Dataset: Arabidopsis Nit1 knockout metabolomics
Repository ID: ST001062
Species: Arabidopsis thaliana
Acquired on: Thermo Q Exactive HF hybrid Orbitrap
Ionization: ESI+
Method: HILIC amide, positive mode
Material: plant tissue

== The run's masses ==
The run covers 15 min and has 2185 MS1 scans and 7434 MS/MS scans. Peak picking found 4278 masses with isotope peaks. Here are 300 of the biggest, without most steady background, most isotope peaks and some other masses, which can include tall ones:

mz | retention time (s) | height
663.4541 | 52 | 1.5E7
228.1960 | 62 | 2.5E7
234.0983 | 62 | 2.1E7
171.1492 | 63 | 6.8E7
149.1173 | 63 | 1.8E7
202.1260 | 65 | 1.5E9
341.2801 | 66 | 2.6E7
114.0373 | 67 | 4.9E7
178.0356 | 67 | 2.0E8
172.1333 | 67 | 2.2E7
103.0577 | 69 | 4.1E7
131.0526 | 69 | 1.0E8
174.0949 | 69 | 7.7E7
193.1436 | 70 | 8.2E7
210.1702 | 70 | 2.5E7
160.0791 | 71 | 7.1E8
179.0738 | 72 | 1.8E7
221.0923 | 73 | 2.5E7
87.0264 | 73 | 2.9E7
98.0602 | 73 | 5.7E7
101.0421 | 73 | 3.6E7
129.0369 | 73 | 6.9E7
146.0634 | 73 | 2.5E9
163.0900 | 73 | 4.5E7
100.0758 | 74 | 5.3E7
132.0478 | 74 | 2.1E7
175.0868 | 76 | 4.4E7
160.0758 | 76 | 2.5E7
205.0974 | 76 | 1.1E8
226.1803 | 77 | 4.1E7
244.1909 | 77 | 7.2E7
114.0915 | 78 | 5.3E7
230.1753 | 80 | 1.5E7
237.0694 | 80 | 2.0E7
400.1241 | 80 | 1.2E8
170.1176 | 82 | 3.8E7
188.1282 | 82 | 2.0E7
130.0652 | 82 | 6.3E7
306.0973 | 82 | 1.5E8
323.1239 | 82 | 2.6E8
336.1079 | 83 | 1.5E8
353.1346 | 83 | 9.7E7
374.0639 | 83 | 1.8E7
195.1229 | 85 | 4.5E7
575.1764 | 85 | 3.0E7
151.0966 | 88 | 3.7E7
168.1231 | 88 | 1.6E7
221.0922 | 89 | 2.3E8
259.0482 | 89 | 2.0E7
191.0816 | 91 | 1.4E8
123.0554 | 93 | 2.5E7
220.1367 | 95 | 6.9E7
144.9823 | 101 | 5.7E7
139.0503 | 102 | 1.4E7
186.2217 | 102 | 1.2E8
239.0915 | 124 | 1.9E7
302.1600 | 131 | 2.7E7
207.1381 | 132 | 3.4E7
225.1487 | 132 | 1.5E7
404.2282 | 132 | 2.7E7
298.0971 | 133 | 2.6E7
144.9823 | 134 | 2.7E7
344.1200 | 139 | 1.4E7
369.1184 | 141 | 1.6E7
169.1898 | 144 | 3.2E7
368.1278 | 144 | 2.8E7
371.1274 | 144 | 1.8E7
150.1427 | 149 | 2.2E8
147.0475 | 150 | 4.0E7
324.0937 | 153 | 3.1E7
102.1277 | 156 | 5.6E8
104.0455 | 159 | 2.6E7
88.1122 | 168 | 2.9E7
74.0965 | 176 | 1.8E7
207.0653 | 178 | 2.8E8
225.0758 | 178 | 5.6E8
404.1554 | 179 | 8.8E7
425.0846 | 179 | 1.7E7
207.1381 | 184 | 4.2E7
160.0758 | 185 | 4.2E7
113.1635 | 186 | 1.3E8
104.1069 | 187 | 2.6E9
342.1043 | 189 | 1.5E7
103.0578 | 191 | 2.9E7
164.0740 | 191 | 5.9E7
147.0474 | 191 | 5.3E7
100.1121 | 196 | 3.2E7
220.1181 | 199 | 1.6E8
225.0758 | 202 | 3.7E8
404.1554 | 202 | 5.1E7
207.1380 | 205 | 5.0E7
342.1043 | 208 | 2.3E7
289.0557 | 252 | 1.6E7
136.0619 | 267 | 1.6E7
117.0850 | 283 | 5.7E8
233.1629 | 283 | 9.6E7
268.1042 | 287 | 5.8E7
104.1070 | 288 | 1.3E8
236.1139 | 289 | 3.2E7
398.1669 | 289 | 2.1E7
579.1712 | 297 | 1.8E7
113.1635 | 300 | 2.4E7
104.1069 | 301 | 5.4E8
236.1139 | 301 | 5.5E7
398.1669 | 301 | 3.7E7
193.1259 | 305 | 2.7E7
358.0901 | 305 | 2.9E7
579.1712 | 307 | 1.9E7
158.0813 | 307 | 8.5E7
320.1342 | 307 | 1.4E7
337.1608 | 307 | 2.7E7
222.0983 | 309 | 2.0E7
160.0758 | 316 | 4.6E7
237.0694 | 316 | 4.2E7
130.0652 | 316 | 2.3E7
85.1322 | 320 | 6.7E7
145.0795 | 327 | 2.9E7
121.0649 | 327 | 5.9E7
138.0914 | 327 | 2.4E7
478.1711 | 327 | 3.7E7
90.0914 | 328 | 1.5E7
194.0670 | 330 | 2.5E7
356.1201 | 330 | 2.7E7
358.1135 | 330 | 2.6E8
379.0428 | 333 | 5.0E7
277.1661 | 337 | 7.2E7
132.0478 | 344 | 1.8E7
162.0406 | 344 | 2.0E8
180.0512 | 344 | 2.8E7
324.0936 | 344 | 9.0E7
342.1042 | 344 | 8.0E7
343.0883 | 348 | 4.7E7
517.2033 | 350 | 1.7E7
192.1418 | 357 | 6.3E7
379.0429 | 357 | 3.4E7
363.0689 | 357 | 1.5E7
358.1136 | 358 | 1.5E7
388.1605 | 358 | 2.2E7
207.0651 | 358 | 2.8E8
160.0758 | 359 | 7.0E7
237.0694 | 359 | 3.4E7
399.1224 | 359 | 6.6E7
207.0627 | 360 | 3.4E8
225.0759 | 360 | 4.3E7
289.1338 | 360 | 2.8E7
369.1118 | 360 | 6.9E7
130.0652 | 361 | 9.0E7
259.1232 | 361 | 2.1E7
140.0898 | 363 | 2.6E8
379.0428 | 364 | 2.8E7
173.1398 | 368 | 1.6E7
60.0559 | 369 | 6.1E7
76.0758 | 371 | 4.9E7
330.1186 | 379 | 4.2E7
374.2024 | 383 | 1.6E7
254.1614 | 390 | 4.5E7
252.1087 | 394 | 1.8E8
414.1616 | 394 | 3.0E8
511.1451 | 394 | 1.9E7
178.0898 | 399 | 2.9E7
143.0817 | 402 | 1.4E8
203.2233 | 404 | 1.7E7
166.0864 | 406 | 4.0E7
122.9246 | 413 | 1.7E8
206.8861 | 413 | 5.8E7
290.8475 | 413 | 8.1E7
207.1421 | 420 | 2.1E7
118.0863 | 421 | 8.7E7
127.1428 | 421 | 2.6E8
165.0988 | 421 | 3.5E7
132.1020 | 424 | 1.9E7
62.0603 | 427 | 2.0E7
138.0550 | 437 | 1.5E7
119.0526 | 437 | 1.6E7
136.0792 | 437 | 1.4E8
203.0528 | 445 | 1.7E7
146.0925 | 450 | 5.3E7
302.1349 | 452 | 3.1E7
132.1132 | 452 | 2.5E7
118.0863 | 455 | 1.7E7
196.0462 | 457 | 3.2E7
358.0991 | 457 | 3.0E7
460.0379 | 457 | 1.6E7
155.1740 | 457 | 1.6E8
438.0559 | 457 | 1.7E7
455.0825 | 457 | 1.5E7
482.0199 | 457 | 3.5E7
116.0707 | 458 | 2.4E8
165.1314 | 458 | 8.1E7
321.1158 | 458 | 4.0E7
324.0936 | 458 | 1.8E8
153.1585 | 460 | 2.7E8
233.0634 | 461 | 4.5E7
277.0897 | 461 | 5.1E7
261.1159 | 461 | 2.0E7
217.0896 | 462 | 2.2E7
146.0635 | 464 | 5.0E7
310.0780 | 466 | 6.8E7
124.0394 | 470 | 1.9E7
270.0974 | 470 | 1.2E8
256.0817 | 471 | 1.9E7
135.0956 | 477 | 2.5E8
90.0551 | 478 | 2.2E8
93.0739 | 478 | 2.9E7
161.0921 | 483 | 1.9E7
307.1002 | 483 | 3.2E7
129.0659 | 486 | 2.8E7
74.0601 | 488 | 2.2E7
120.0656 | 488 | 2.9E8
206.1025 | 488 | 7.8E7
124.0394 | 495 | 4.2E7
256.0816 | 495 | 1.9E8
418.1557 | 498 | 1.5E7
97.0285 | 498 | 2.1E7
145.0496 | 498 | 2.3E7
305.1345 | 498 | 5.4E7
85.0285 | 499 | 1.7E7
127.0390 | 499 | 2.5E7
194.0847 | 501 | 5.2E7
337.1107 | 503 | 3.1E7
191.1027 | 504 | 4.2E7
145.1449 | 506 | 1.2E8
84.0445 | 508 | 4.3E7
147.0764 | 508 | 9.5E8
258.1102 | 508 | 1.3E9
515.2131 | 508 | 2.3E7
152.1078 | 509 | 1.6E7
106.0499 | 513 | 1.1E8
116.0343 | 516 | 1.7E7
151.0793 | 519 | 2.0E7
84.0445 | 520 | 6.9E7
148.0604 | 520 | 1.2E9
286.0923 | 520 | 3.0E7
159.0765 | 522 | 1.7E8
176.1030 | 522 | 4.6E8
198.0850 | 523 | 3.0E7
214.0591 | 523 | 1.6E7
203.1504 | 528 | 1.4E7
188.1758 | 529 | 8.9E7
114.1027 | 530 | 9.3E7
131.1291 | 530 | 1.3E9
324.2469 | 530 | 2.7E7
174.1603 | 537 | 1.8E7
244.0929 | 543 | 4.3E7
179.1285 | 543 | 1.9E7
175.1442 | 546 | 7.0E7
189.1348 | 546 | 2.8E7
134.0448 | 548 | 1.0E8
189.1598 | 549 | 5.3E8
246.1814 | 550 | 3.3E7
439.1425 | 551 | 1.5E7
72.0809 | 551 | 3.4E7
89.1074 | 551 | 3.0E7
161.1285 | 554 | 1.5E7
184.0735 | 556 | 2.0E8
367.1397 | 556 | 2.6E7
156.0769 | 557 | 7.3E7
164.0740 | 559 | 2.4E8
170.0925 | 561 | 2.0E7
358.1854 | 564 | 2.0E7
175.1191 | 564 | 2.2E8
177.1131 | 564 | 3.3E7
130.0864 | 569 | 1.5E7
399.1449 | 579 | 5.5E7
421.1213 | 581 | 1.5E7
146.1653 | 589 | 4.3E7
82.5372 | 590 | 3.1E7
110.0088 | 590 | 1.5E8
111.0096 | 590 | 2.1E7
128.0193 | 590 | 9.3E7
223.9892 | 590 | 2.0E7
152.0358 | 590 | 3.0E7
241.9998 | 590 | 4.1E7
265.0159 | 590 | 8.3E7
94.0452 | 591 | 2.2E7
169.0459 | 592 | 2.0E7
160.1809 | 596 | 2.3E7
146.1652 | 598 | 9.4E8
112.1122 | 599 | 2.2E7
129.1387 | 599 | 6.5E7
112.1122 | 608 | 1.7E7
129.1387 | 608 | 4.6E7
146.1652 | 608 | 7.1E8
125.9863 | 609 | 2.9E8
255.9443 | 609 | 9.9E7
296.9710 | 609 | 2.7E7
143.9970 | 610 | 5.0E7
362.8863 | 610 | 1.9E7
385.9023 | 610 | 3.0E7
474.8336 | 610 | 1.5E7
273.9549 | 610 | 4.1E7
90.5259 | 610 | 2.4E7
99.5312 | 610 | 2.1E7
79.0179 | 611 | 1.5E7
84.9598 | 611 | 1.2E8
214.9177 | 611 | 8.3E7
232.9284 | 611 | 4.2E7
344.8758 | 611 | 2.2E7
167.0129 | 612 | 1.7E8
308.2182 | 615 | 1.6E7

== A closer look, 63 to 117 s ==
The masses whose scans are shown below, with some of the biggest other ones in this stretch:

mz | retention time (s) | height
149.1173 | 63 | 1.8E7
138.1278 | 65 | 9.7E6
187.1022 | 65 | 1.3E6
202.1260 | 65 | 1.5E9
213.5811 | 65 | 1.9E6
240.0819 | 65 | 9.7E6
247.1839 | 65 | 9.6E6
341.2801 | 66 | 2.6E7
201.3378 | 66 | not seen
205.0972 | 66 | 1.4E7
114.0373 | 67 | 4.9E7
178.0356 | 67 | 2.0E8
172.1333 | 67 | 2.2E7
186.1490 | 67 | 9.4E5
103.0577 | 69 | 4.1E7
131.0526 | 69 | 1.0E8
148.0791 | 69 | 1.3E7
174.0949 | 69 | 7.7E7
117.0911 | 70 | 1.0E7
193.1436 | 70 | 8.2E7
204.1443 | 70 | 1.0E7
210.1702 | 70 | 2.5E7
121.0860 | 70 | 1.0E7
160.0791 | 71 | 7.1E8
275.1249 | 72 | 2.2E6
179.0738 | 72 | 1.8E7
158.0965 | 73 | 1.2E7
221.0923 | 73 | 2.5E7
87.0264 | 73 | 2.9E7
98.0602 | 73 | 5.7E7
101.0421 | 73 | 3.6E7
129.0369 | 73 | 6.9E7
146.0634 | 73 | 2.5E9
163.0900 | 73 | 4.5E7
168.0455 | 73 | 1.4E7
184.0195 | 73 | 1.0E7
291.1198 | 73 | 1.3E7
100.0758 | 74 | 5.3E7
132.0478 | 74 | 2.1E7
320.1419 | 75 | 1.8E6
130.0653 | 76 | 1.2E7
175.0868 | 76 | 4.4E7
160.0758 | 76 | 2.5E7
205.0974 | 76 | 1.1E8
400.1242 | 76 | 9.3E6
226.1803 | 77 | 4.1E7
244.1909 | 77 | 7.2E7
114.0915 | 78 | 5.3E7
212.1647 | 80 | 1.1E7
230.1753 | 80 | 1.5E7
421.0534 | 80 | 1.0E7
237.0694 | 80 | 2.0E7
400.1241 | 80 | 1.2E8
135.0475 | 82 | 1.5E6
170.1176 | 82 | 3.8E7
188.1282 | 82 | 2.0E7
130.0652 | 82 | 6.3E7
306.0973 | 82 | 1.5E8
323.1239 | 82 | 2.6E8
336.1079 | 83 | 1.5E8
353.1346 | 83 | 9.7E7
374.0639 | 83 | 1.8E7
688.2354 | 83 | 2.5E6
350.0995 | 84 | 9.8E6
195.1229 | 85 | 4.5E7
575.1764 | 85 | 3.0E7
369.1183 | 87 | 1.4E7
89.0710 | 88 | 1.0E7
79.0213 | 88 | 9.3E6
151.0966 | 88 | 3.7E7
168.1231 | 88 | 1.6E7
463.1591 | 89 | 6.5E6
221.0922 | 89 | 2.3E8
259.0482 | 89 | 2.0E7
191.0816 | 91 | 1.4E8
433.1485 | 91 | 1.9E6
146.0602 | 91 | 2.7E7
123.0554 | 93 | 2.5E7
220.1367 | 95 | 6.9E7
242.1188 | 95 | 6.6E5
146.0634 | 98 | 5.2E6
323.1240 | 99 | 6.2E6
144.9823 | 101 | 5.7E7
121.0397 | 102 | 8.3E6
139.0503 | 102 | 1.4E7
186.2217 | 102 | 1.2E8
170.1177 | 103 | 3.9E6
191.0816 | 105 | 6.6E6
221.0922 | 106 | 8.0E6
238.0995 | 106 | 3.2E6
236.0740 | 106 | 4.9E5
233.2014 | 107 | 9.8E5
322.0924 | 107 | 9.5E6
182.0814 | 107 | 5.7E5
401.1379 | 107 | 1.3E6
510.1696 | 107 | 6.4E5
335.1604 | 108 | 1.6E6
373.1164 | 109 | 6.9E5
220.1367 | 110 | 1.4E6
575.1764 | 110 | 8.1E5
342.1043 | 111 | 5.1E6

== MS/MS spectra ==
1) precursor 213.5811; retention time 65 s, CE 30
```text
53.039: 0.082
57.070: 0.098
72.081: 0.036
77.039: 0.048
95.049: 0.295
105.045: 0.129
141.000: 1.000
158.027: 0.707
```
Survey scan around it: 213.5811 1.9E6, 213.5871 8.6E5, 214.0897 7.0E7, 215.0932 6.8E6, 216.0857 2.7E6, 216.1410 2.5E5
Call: Formula: undetermined. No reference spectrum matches.

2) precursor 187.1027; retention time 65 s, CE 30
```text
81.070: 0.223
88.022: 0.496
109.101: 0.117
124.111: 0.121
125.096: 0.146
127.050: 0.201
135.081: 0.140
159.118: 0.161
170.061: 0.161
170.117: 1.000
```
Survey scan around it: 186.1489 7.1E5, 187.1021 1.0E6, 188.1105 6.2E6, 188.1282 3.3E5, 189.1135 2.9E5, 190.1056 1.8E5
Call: By mass alone: 125.096 C8H13O+, 109.101 C8H13+. Formula: undetermined. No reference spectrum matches.

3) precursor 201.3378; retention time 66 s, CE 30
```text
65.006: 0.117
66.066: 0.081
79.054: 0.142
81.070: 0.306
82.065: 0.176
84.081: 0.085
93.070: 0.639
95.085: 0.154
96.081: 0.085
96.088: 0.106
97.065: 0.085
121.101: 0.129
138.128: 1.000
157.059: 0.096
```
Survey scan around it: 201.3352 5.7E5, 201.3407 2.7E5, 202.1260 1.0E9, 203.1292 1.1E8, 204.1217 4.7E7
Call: Formula: undetermined. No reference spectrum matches.

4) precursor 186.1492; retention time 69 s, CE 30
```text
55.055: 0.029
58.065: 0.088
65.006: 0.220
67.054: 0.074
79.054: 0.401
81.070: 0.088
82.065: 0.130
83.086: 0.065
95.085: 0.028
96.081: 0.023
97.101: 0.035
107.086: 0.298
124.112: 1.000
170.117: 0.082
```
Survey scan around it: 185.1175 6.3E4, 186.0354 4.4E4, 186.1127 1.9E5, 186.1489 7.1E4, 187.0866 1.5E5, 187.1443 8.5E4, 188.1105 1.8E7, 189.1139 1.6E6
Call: C10H20NO2+; most likely C10H19NO2 as [M+H]+. No structure assigned. The spectrum may be mixed.
Fragment ions:
  170.117 C9H16NO2+ (loss of CH4)
  124.112 C8H14N+ (loss of C2H6O2)
  107.086 C8H11+
  83.086 C6H11+ (loss of C4H9NO2)
  82.065 C5H8N+ (loss of C5H12O2)
  81.070 C6H9+ (loss of C4H11NO2)
  79.054 C6H7+
  67.054 C5H7+ (loss of C5H13NO2)
  58.065 C3H8N+ (loss of C7H12O2)

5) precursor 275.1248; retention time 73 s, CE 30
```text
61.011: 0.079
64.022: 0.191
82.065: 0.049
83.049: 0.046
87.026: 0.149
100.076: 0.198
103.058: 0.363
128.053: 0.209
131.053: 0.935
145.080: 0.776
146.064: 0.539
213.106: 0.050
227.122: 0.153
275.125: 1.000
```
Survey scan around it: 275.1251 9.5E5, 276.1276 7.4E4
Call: C12H23N2OS2+; most likely C12H22N2OS2 as [M+H]+. No structure assigned.
Fragment ions:
  275.125 precursor
  227.122 C11H19N2OS+ (loss of CH4S)
  213.106 C10H17N2OS+ (loss of C2H6S)
  146.064 C6H12NOS+ (loss of C6H11NS)
  145.080 C6H13N2S+ (loss of C6H10OS)
  131.053 C6H11OS+ (loss of C6H12N2S)
  128.053 C6H10NS+ (loss of C6H13NOS)
  103.058 C5H11S+ (loss of C7H12N2OS)
  100.076 C5H10NO+ (loss of C7H13NS2)
  87.026 C4H7S+ (loss of C8H16N2OS)
  83.049 C5H7O+ (loss of C7H16N2S2)
  82.065 C5H8N+ (loss of C7H15NOS2)
  64.022 CH6NS+
  61.011 C2H5S+

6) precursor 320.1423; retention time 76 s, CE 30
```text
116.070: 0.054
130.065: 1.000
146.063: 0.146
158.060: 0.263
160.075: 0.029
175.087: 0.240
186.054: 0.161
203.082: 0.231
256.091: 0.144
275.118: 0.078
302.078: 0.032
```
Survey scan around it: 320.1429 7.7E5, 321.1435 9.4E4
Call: By mass alone: 130.065 C9H8N+, 116.070 C5H10NO2+. Formula candidates: C16H22N3O2S+ 0.15. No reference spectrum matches.

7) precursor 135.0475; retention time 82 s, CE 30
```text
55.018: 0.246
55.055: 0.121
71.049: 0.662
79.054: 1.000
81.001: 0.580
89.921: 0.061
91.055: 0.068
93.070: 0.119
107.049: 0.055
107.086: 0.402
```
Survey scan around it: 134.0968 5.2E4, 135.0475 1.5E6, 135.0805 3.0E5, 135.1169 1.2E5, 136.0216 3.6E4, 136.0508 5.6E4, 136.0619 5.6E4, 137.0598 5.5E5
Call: The ion is C5H11O2S+. A better scan would help confirm this.
Fragment ions:
  81.001 CH5O2S+ (loss of C4H6)
  71.049 C4H7O+ (loss of CH4OS)
  55.055 C4H7+ (loss of CH4O2S)
  55.018 C3H3O+

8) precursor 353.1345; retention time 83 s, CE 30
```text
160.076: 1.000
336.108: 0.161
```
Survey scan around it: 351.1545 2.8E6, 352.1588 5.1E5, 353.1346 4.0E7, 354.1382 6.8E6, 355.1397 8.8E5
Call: [M+H]+ of C16H20N2O7; a weak lead is Serotonin glucuronide, NCCc1c[nH]c2ccc(OC3OC(C(=O)O)C(O)C(O)C3O)cc12 or something close to it.
Fragment ions:
  336.108 C16H18NO7+ (loss of NH3)
  160.076 C10H10NO+ (loss of C6H11NO6)
Structure candidates for C16H20N2O7 [M+H]+, most likely first:
  0.22 Serotonin glucuronide, NCCc1c[nH]c2ccc(OC3OC(C(=O)O)C(O)C(O)C3O)cc12
  0.78 not listed

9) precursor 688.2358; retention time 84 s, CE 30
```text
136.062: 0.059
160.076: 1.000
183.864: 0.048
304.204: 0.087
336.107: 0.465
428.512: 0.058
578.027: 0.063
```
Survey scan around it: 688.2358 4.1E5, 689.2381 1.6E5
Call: The ion is C32H38N3O14+. Another ion of the same compound would help confirm this.
Fragment ions:
  160.076 C10H10NO+

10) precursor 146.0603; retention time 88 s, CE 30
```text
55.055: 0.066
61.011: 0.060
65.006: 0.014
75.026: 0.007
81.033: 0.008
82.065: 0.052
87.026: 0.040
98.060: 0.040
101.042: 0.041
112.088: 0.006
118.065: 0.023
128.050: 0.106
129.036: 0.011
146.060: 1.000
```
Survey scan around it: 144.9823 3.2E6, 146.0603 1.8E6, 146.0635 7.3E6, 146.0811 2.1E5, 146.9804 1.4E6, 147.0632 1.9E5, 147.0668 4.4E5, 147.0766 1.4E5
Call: Ion formula probably C9H8NO+. The spectrum may be mixed.

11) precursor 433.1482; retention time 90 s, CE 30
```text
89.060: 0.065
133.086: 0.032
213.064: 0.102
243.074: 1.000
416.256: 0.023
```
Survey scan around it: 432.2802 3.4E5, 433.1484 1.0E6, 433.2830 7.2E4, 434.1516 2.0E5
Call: By mass alone: 89.060 C4H9O2+. Formula candidates: C16H26N4O8P+ 0.20. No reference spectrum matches.

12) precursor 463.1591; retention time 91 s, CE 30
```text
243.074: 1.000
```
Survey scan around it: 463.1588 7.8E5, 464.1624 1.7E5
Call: The ion is C22H24N4NaO6+. Another ion of the same compound would help confirm this.
Fragment ions:
  243.074 C11H12N2NaO3+

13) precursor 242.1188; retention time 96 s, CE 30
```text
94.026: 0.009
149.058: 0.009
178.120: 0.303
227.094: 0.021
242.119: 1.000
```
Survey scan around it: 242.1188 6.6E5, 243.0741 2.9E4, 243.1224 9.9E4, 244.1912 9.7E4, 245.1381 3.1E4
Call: Ion formula probably C10H21NNaO2S+.
Fragment ions:
  242.119 precursor
  178.120 C9H17NNaO+ (loss of CH4OS)

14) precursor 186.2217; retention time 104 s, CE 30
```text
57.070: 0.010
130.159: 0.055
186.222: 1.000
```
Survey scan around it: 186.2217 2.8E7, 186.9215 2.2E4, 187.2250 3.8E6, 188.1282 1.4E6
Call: The ion is C12H28N+. Likely class: Organonitrogen compounds.
Fragment ions:
  186.222 precursor
  130.159 C8H20N+ (loss of C4H8)
  57.070 C4H9+ (loss of C8H19N)

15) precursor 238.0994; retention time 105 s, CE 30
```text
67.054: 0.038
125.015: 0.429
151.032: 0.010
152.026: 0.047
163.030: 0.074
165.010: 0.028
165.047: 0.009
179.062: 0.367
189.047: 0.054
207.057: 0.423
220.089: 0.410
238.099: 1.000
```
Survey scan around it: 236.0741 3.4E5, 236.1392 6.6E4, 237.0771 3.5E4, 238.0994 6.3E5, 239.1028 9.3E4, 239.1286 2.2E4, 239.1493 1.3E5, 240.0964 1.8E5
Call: C13H16ClNO, seen as [M+H]+. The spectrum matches Ketamine, CNC1(c2ccccc2Cl)CCCCC1=O (MSI level 2). Belongs to Benzenoids / Benzene and substituted derivatives.
Fragment ions:
  238.099 precursor
  220.089 C13H15ClN+ (loss of H2O)
  207.057 C12H12ClO+ (loss of CH5N)
  189.047 C12H10Cl+
  179.062 C11H12Cl+ (loss of C2H5NO)
  165.047 C10H10Cl+ (loss of C3H7NO)
  165.010 C9H6ClO+ (loss of C4H11N)
  163.030 C10H8Cl+ (loss of C3H9NO)
  152.026 C8H7ClN+ (loss of C5H10O)
  151.032 C9H8Cl+ (loss of C4H9NO)
  125.015 C7H6Cl+ chlorobenzyl
  67.054 C5H7+ (loss of C8H10ClNO)

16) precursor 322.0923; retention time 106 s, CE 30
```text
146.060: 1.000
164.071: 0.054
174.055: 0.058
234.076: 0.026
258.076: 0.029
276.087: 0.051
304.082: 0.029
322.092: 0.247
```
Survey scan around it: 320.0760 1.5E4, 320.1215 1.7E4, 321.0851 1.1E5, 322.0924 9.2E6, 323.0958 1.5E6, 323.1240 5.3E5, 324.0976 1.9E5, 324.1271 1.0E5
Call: The ion is C15H16NO7+.
Fragment ions:
  322.092 precursor
  276.087 C14H14NO5+ (loss of CH2O2)
  174.055 C10H8NO2+ (loss of C5H8O5)
  164.071 C9H10NO2+ (loss of C6H6O5)
  146.060 C9H8NO+ (loss of C6H8O6)
Structure candidates, most likely first:
  0.08 O=C1OC2C(O)COC2(O)C1(O)Cc1c[nH]c2cccc(O)c12 as [M+H]+ (in silico)
  0.03 O=C(OC1=C(CO)N=C2C=CC=CC21)C1OC(O)(CO)C(O)C1O as [M+H-H2O]+
  0.89 not listed

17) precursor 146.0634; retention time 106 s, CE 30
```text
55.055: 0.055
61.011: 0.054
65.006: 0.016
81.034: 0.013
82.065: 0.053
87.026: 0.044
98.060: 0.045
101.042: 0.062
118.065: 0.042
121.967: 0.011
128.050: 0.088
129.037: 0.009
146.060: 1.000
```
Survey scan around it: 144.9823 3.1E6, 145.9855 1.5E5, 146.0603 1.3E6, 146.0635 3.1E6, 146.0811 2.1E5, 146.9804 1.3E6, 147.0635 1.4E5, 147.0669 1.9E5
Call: Precursor loses NH3 to 129.037, CH3NO to 101.042, CH4S to 98.060. By mass alone: 98.060 C5H8NO+, 82.065 C5H8N+, 55.055 C4H7+. Formula: undetermined. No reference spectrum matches.

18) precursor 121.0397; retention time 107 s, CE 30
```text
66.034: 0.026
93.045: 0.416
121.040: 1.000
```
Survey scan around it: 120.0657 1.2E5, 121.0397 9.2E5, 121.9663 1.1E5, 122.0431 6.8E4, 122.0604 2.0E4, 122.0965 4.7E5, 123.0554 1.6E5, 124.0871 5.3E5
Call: C6H5N2O+; most likely C6H4N2O as [M+H]+. No structure assigned.
Fragment ions:
  121.040 precursor
  93.045 C5H5N2+ (loss of CO)
  66.034 C4H4N+ (loss of C2HNO)

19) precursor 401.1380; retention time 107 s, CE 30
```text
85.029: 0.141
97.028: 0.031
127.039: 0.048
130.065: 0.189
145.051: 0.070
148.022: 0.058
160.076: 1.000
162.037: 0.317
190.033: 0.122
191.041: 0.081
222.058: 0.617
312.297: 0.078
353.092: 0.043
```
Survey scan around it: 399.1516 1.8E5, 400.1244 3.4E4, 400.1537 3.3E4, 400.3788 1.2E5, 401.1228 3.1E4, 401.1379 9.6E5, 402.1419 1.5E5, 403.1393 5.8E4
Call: C17H25N2O7S+; most likely C17H21NO7S as [M+NH4]+. No structure assigned. Likely class: Indoles and derivatives.
Fragment ions:
  222.058 C11H12NO2S+ (loss of C6H13NO5)
  190.033 C10H8NOS+
  162.037 C9H8NS+
  160.076 C10H10NO+
  148.022 C8H6NS+
  145.051 C6H9O4+
  130.065 C9H8N+
  127.039 C6H7O3+
  85.029 C4H5O2+
Structure candidates for C17H21NO7S [M+NH4]+, most likely first:
  0.16 COn1cc(CC(=O)SC2OC(CO)C(O)C(O)C2O)c2ccccc21 (in silico)
  0.84 not listed

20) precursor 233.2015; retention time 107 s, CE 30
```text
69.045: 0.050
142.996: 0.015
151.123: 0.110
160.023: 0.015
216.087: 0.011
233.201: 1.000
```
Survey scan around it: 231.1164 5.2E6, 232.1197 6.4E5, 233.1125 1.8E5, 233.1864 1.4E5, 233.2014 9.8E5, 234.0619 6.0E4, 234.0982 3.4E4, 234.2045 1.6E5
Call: The ion is C15H25N2+.
Fragment ions:
  233.201 precursor
  151.123 C9H15N2+ (loss of C6H10)
  69.045 C3H5N2+ (loss of C12H20)

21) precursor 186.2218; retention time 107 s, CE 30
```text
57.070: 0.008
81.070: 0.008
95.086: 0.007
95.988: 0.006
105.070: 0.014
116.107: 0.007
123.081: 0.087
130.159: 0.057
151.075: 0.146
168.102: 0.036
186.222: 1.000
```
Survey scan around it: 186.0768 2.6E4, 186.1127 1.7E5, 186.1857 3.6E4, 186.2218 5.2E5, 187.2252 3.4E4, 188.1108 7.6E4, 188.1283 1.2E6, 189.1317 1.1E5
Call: The ion is C12H28N+.

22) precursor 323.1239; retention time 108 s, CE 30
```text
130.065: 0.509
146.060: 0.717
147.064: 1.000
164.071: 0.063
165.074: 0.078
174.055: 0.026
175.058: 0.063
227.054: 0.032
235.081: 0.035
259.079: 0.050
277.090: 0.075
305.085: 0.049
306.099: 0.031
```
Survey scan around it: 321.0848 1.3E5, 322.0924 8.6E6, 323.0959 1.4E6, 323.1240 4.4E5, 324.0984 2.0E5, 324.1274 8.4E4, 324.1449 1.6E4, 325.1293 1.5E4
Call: Ion formula probably C15H19N2O6+. The spectrum may be mixed.
Fragment ions:
  164.071 C9H10NO2+ (loss of C6H9NO4)
  146.060 C9H8NO+ (loss of C6H11NO5)
  130.065 C9H8N+ (loss of C6H11NO6)
Structure candidates, most likely first:
  0.13 NCc1cn(C2OC(C(=O)O)C(O)C(O)C2O)c2ccccc12 as [M+H]+ (in silico)
  0.10 O=C1OC2C(O)COC2(O)C1(O)Cc1c[nH]c2ccccc12 as [M+NH4]+
  0.04 O=C1OC2C(O)COC2(OCc2c[nH]c3ccccc23)C1O as [M+NH4]+
  0.73 not listed

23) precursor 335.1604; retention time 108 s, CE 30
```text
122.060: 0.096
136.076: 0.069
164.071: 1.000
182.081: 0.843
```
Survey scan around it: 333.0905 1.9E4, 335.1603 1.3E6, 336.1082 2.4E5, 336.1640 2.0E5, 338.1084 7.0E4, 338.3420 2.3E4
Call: The ion is C17H23N2O5+.
Fragment ions:
  182.081 C9H12NO3+ (loss of C8H11NO2)
  164.071 C9H10NO2+ (loss of C8H13NO3)
  136.076 C8H10NO+ (loss of C9H13NO4)
  122.060 C7H8NO+
Structure candidates for C17H22N2O5 [M+H]+, most likely first:
  0.34 CC(=O)c1c(C)[nH]c(C(=O)N2CC3COCCC3(C(=O)O)C2)c1C
  0.66 not listed

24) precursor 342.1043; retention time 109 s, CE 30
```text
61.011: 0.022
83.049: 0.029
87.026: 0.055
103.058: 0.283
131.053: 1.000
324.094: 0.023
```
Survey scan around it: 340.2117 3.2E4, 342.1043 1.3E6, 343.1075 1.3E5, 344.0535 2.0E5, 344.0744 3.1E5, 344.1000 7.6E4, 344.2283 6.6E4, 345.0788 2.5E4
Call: Formula candidates: C12H24NO6S2+ 0.56. The first would be C12H23NO6S2 as [M+H]+. If C12H24NO6S2+: fragments: 131.053 C6H11OS+, 103.058 C5H11S+, 87.026 C4H7S+. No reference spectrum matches.

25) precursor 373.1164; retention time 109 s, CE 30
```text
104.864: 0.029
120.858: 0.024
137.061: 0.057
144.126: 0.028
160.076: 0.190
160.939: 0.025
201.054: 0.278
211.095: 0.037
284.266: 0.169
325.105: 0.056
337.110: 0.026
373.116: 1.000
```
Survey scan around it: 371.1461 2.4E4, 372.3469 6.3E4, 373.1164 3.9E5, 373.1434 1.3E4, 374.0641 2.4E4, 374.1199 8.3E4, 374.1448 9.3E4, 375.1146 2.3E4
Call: The ion is C17H22KN2O5+. Another ion of the same compound would help confirm this.
Fragment ions:
  373.116 precursor
  201.054 C12H9O3+ (loss of C5H13KN2O2)
  160.076 C10H10NO+
  137.061 C8H9O2+

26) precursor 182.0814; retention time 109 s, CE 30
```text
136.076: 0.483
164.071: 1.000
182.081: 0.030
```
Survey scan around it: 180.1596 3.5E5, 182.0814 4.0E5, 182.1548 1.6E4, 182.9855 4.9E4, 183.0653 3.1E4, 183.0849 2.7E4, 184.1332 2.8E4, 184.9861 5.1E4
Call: C9H12NO3+; most likely C9H11NO3 as [M+H]+. No structure assigned.
Fragment ions:
  182.081 precursor
  164.071 C9H10NO2+ (loss of H2O)
  136.076 C8H10NO+ (loss of CH2O2)

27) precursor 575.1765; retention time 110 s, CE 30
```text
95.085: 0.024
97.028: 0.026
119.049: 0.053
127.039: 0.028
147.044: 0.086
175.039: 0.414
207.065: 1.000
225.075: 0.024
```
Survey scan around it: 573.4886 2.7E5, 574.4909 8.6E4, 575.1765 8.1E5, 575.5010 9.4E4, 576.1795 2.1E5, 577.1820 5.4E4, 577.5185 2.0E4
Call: The ion is C28H31O13+.
Fragment ions:
  207.065 C11H11O4+
  175.039 C10H7O3+
  147.044 C9H7O2+
  119.049 C8H7O+

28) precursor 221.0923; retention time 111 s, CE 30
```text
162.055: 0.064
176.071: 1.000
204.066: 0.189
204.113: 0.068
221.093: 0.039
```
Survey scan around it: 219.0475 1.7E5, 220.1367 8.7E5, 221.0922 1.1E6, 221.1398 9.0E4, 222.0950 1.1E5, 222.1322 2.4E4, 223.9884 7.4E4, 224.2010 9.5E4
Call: C11H13N2O3+; most likely C11H12N2O3 as [M+H]+. No structure assigned.
Fragment ions:
  221.093 precursor
  204.066 C11H10NO3+ (loss of NH3)
  176.071 C10H10NO2+ (loss of CH3NO)
  162.055 C9H8NO2+ (loss of C2H5NO)
Structure candidates for C11H12N2O3 [M+H]+, most likely first:
  0.24 5-hydroxy-l-tryptophan, NC(Cc1c[nH]c2ccc(O)cc12)C(=O)O
  0.05 2-(5-methoxy-2-oxo-1,3-dihydroindol-3-yl)acetamide, COc1ccc2c(c1)C(CC(N)=O)C(=O)N2
  0.05 2-(6-hydroxy-5-methoxy-1H-indol-3-yl)acetamide, COc1cc2c(CC(N)=O)c[nH]c2cc1O
  0.66 not listed

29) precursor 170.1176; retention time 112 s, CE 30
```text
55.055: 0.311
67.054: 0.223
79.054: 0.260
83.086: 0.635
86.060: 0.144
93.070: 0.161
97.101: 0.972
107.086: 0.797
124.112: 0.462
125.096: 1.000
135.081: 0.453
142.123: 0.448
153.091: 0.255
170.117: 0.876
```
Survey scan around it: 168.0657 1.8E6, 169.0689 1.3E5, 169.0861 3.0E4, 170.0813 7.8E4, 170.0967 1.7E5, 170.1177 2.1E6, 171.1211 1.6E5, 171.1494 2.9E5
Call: The ion is C9H16NO2+.
Fragment ions:
  170.117 precursor
  153.091 C9H13O2+ (loss of NH3)
  142.123 C8H16NO+ (loss of CO)
  135.081 C9H11O+ (loss of H2O + NH3)
  125.096 C8H13O+ (loss of CH3NO)
  124.112 C8H14N+ (loss of CH2O2)
  107.086 C8H11+ (loss of CH5NO2)
  97.101 C7H13+ (loss of C2H3NO2)
  93.070 C7H9+ (loss of C2H7NO2)
  86.060 C4H8NO+ (loss of C5H8O)
  83.086 C6H11+ (loss of C3H5NO2)
  79.054 C6H7+ (loss of C3H9NO2)
  67.054 C5H7+ (loss of C4H9NO2)
  55.055 C4H7+ (loss of C5H9NO2)

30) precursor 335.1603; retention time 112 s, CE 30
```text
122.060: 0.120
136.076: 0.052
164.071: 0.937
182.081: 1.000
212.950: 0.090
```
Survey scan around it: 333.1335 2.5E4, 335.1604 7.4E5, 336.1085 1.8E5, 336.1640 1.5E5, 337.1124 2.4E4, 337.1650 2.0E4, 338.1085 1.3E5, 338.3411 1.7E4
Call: The ion is C17H23N2O5+.
Fragment ions:
  182.081 C9H12NO3+ (loss of C8H11NO2)
  164.071 C9H10NO2+ (loss of C8H13NO3)
  136.076 C8H10NO+ (loss of C9H13NO4)
  122.060 C7H8NO+
Structure candidates for C17H22N2O5 [M+H]+, most likely first:
  0.34 CC(=O)c1c(C)[nH]c(C(=O)N2CC3COCCC3(C(=O)O)C2)c1C
  0.66 not listed

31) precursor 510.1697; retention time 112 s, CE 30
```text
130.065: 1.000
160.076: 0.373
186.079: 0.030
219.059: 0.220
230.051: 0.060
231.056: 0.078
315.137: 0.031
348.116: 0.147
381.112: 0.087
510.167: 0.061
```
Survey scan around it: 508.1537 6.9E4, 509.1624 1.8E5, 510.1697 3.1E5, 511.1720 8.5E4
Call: Ion formula probably C26H28N3O6S+.
Fragment ions:
  510.167 precursor
  348.116 C20H18N3OS+ (loss of C6H10O5)
  219.059 C11H11N2OS+
  160.076 C10H10NO+
  130.065 C9H8N+

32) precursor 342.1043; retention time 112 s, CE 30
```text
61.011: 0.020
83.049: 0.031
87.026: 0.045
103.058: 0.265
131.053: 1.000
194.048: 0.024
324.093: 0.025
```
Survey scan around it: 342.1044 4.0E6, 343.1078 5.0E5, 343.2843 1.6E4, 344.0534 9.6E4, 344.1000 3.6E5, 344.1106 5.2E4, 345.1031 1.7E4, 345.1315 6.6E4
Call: Formula candidates: C12H24NO6S2+ 0.58. The first would be C12H23NO6S2 as [M+H]+. If C12H24NO6S2+: assigned ions: 131.053 C6H11OS+, 103.058 C5H11S+, 87.026 C4H7S+. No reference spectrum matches.

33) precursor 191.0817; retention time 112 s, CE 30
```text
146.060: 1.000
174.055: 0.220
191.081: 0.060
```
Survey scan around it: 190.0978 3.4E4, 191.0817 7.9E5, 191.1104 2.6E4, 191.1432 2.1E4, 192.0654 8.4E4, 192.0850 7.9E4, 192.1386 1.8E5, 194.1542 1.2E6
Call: C10H11N2O2+; most likely C10H10N2O2 as [M+H]+. No structure assigned. Likely class: Indoles and derivatives.
Fragment ions:
  191.081 precursor
  174.055 C10H8NO2+ (loss of NH3)
  146.060 C9H8NO+ (loss of CH3NO)
Structure candidates for C10H10N2O2 [M+H]+, most likely first:
  0.12 2-(5-hydroxy-1H-indol-3-yl)acetamide, NC(=O)Cc1c[nH]c2ccc(O)cc12
  0.88 not listed

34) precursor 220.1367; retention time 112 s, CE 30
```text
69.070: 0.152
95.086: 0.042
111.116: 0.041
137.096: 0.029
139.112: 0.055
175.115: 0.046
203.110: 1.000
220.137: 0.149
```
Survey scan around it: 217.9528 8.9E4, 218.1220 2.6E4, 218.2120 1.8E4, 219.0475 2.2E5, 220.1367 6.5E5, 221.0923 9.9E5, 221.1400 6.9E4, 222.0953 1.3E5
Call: The ion is C10H22NO2S+.
Fragment ions:
  220.137 precursor
  203.110 C10H19O2S+ (loss of NH3)
  175.115 C9H19OS+ (loss of CH3NO)
  139.112 C9H15O+
  111.116 C8H15+ (loss of C2H7NO2S)
  95.086 C7H11+
  69.070 C5H9+ (loss of C5H13NO2S)

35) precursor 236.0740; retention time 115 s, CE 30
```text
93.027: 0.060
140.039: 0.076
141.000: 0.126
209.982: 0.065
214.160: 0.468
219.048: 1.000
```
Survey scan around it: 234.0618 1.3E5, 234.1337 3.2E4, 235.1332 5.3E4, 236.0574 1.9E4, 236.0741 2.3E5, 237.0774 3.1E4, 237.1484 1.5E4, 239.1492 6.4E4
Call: Ion formula probably C12H14NO2S+.
Fragment ions:
  219.048 C12H11O2S+ (loss of NH3)
  141.000 C6H5O2S+ (loss of C6H9N)

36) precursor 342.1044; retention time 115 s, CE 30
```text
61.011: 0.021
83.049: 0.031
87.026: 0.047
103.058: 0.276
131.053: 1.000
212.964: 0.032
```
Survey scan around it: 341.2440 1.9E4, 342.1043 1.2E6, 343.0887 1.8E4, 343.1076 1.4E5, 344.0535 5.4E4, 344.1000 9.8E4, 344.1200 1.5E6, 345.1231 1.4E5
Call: Formula candidates: C12H24NO6S2+ 0.57. The first would be C12H23NO6S2 as [M+H]+. If C12H24NO6S2+: fragments: 131.053 C6H11OS+, 103.058 C5H11S+, 87.026 C4H7S+. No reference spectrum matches.

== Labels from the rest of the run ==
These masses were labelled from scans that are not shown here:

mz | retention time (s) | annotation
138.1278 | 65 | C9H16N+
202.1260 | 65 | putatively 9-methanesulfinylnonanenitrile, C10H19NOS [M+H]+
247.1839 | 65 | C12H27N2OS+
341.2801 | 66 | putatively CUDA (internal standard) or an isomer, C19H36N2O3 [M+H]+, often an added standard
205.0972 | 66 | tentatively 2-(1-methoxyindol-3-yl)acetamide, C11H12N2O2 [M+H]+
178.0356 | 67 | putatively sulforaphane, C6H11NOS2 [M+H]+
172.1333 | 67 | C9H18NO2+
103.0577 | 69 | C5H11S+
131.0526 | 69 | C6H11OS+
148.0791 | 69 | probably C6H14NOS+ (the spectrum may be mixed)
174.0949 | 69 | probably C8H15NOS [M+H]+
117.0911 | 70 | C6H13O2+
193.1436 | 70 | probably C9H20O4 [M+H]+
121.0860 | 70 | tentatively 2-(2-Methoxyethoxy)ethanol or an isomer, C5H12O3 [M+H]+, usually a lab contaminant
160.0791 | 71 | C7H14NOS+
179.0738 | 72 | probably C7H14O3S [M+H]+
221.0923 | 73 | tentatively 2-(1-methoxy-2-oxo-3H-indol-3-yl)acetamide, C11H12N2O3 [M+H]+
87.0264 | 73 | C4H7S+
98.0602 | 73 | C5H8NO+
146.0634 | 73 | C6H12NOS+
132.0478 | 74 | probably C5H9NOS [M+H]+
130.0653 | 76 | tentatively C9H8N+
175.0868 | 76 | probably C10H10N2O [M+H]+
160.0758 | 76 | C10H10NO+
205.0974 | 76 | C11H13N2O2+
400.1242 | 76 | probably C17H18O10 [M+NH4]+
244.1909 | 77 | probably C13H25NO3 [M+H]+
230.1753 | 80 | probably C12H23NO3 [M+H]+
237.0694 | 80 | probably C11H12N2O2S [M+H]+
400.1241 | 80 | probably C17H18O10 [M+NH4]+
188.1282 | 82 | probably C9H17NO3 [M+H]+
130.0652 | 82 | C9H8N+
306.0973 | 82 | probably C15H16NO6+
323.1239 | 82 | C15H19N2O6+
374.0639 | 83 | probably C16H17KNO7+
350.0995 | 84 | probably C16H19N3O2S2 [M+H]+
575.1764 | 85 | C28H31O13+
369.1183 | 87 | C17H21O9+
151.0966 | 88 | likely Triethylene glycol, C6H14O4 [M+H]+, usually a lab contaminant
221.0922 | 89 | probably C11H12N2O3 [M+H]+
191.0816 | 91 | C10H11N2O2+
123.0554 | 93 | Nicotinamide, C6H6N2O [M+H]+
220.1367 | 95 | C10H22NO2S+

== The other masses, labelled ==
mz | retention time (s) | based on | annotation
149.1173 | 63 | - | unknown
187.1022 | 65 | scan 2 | unknown
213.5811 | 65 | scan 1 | unknown
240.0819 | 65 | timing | probably [M+K]+ of the molecule that gives 202.1260 (putatively 9-methanesulfinylnonanenitrile)
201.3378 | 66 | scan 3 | unknown
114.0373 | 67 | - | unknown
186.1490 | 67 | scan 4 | probably C10H19NO2 [M+H]+ (the spectrum may be mixed)
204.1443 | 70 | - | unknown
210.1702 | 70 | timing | probably [M+NH4]+ of the molecule that gives 193.1436 (C9H20O4)
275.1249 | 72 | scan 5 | probably C12H22N2OS2 [M+H]+
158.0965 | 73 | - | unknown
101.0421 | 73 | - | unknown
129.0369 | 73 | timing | probably [M+H-NH3]+ of the molecule that gives 146.0634 (C6H11NOS)
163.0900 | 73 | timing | probably [M+NH4]+ of the molecule that gives 146.0634 (C6H11NOS)
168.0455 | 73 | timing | probably [M+Na]+ of the molecule that gives 146.0634 (C6H11NOS)
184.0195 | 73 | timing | probably [M+K]+ of the molecule that gives 146.0634 (C6H11NOS)
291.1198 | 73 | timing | probably [2M+H]+ of the molecule that gives 146.0634 (C6H11NOS)
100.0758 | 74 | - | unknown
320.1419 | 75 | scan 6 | unknown
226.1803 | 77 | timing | probably [M+H-H2O]+ of the molecule that gives 244.1909 (C13H25NO3)
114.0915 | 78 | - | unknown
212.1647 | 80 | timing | probably [M+H-H2O]+ of the molecule that gives 230.1753 (C12H23NO3)
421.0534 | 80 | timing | probably [M+K]+ of the molecule that gives 400.1241 (C17H18O10)
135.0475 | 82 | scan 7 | probably C5H11O2S+
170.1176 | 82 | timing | probably [M+H-H2O]+ of the molecule that gives 188.1282 (C9H17NO3)
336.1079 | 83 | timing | probably [M+H-NH3]+ of the molecule that gives 353.1346 (tentatively Serotonin glucuronide or an isomer)
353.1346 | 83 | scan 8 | tentatively Serotonin glucuronide or an isomer, C16H20N2O7 [M+H]+
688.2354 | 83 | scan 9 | probably C32H38N3O14+
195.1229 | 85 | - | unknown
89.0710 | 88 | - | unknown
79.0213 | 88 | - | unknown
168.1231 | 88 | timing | probably [M+NH4]+ of the molecule that gives 151.0966 (likely Triethylene glycol), usually a lab contaminant
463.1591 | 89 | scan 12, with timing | probably [2M+Na]+ of the molecule that gives 221.0922 (C11H12N2O3)
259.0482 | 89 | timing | probably [M+K]+ of the molecule that gives 221.0922 (C11H12N2O3)
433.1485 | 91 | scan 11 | unknown
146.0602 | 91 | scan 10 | tentatively C9H8NO+ (the spectrum may be mixed)
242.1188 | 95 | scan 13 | tentatively C10H21NNaO2S+
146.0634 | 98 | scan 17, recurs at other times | unknown (perhaps background, or a peak's tail)
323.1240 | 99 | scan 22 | tentatively C15H19N2O6+ (the spectrum may be mixed)
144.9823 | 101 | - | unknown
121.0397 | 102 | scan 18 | probably C6H4N2O [M+H]+
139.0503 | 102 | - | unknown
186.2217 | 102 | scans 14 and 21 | C12H28N+
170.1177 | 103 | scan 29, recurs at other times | C9H16NO2+ (perhaps background, or a peak's tail)
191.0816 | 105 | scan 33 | probably C10H10N2O2 [M+H]+
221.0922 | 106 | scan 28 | probably C11H12N2O3 [M+H]+
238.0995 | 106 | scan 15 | putatively Ketamine, C13H16ClNO [M+H]+
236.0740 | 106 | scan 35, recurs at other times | tentatively C12H14NO2S+ (perhaps background, or a peak's tail)
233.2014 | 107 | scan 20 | C15H25N2+
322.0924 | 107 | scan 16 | C15H16NO7+
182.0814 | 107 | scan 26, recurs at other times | probably C9H11NO3 [M+H]+ (perhaps background, or a peak's tail)
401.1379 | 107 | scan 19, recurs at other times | probably C17H21NO7S [M+NH4]+ (perhaps background, or a peak's tail)
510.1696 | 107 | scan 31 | tentatively C26H28N3O6S+
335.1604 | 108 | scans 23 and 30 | C17H23N2O5+
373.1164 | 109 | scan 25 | probably C17H22KN2O5+
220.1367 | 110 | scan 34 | C10H22NO2S+
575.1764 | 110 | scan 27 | C28H31O13+
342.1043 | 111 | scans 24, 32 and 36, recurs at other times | unknown (perhaps background, or a peak's tail)

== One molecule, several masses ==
- At 65 s, 2 masses probably come from one molecule, putatively 9-methanesulfinylnonanenitrile (C10H19NOS): 202.1260 [M+H]+ and 240.0819 [M+K]+.
- At 70 s, 2 masses probably come from one molecule, C9H20O4: 193.1436 [M+H]+ and 210.1702 [M+NH4]+.
- At 73 s, 6 masses probably come from one molecule, C6H11NOS: 146.0634 [M+H]+, 168.0455 [M+Na]+, 163.0900 [M+NH4]+, 184.0195 [M+K]+, 291.1198 [2M+H]+ and 129.0369 [M+H-NH3]+.
- At 77 s, 2 masses probably come from one molecule, C13H25NO3: 244.1909 [M+H]+ and 226.1803 [M+H-H2O]+.
- At 80 s, 2 masses probably come from one molecule, C12H23NO3: 230.1753 [M+H]+ and 212.1647 [M+H-H2O]+.
- At 80 s, 2 masses probably come from one molecule, C17H18O10: 400.1241 [M+NH4]+ and 421.0534 [M+K]+.
- At 82 s, 2 masses probably come from one molecule, C9H17NO3: 188.1282 [M+H]+ and 170.1176 [M+H-H2O]+.
- At 83 s, 2 masses probably come from one molecule, tentatively Serotonin glucuronide or an isomer (C16H20N2O7): 353.1346 [M+H]+ and 336.1079 [M+H-NH3]+.
- At 88 s, 2 masses probably come from one molecule, likely Triethylene glycol (C6H14O4), usually a lab contaminant: 151.0966 [M+H]+ and 168.1231 [M+NH4]+.
- At 89 s, 3 masses probably come from one molecule, C11H12N2O3: 221.0922 [M+H]+, 259.0482 [M+K]+ and 463.1591 [2M+Na]+.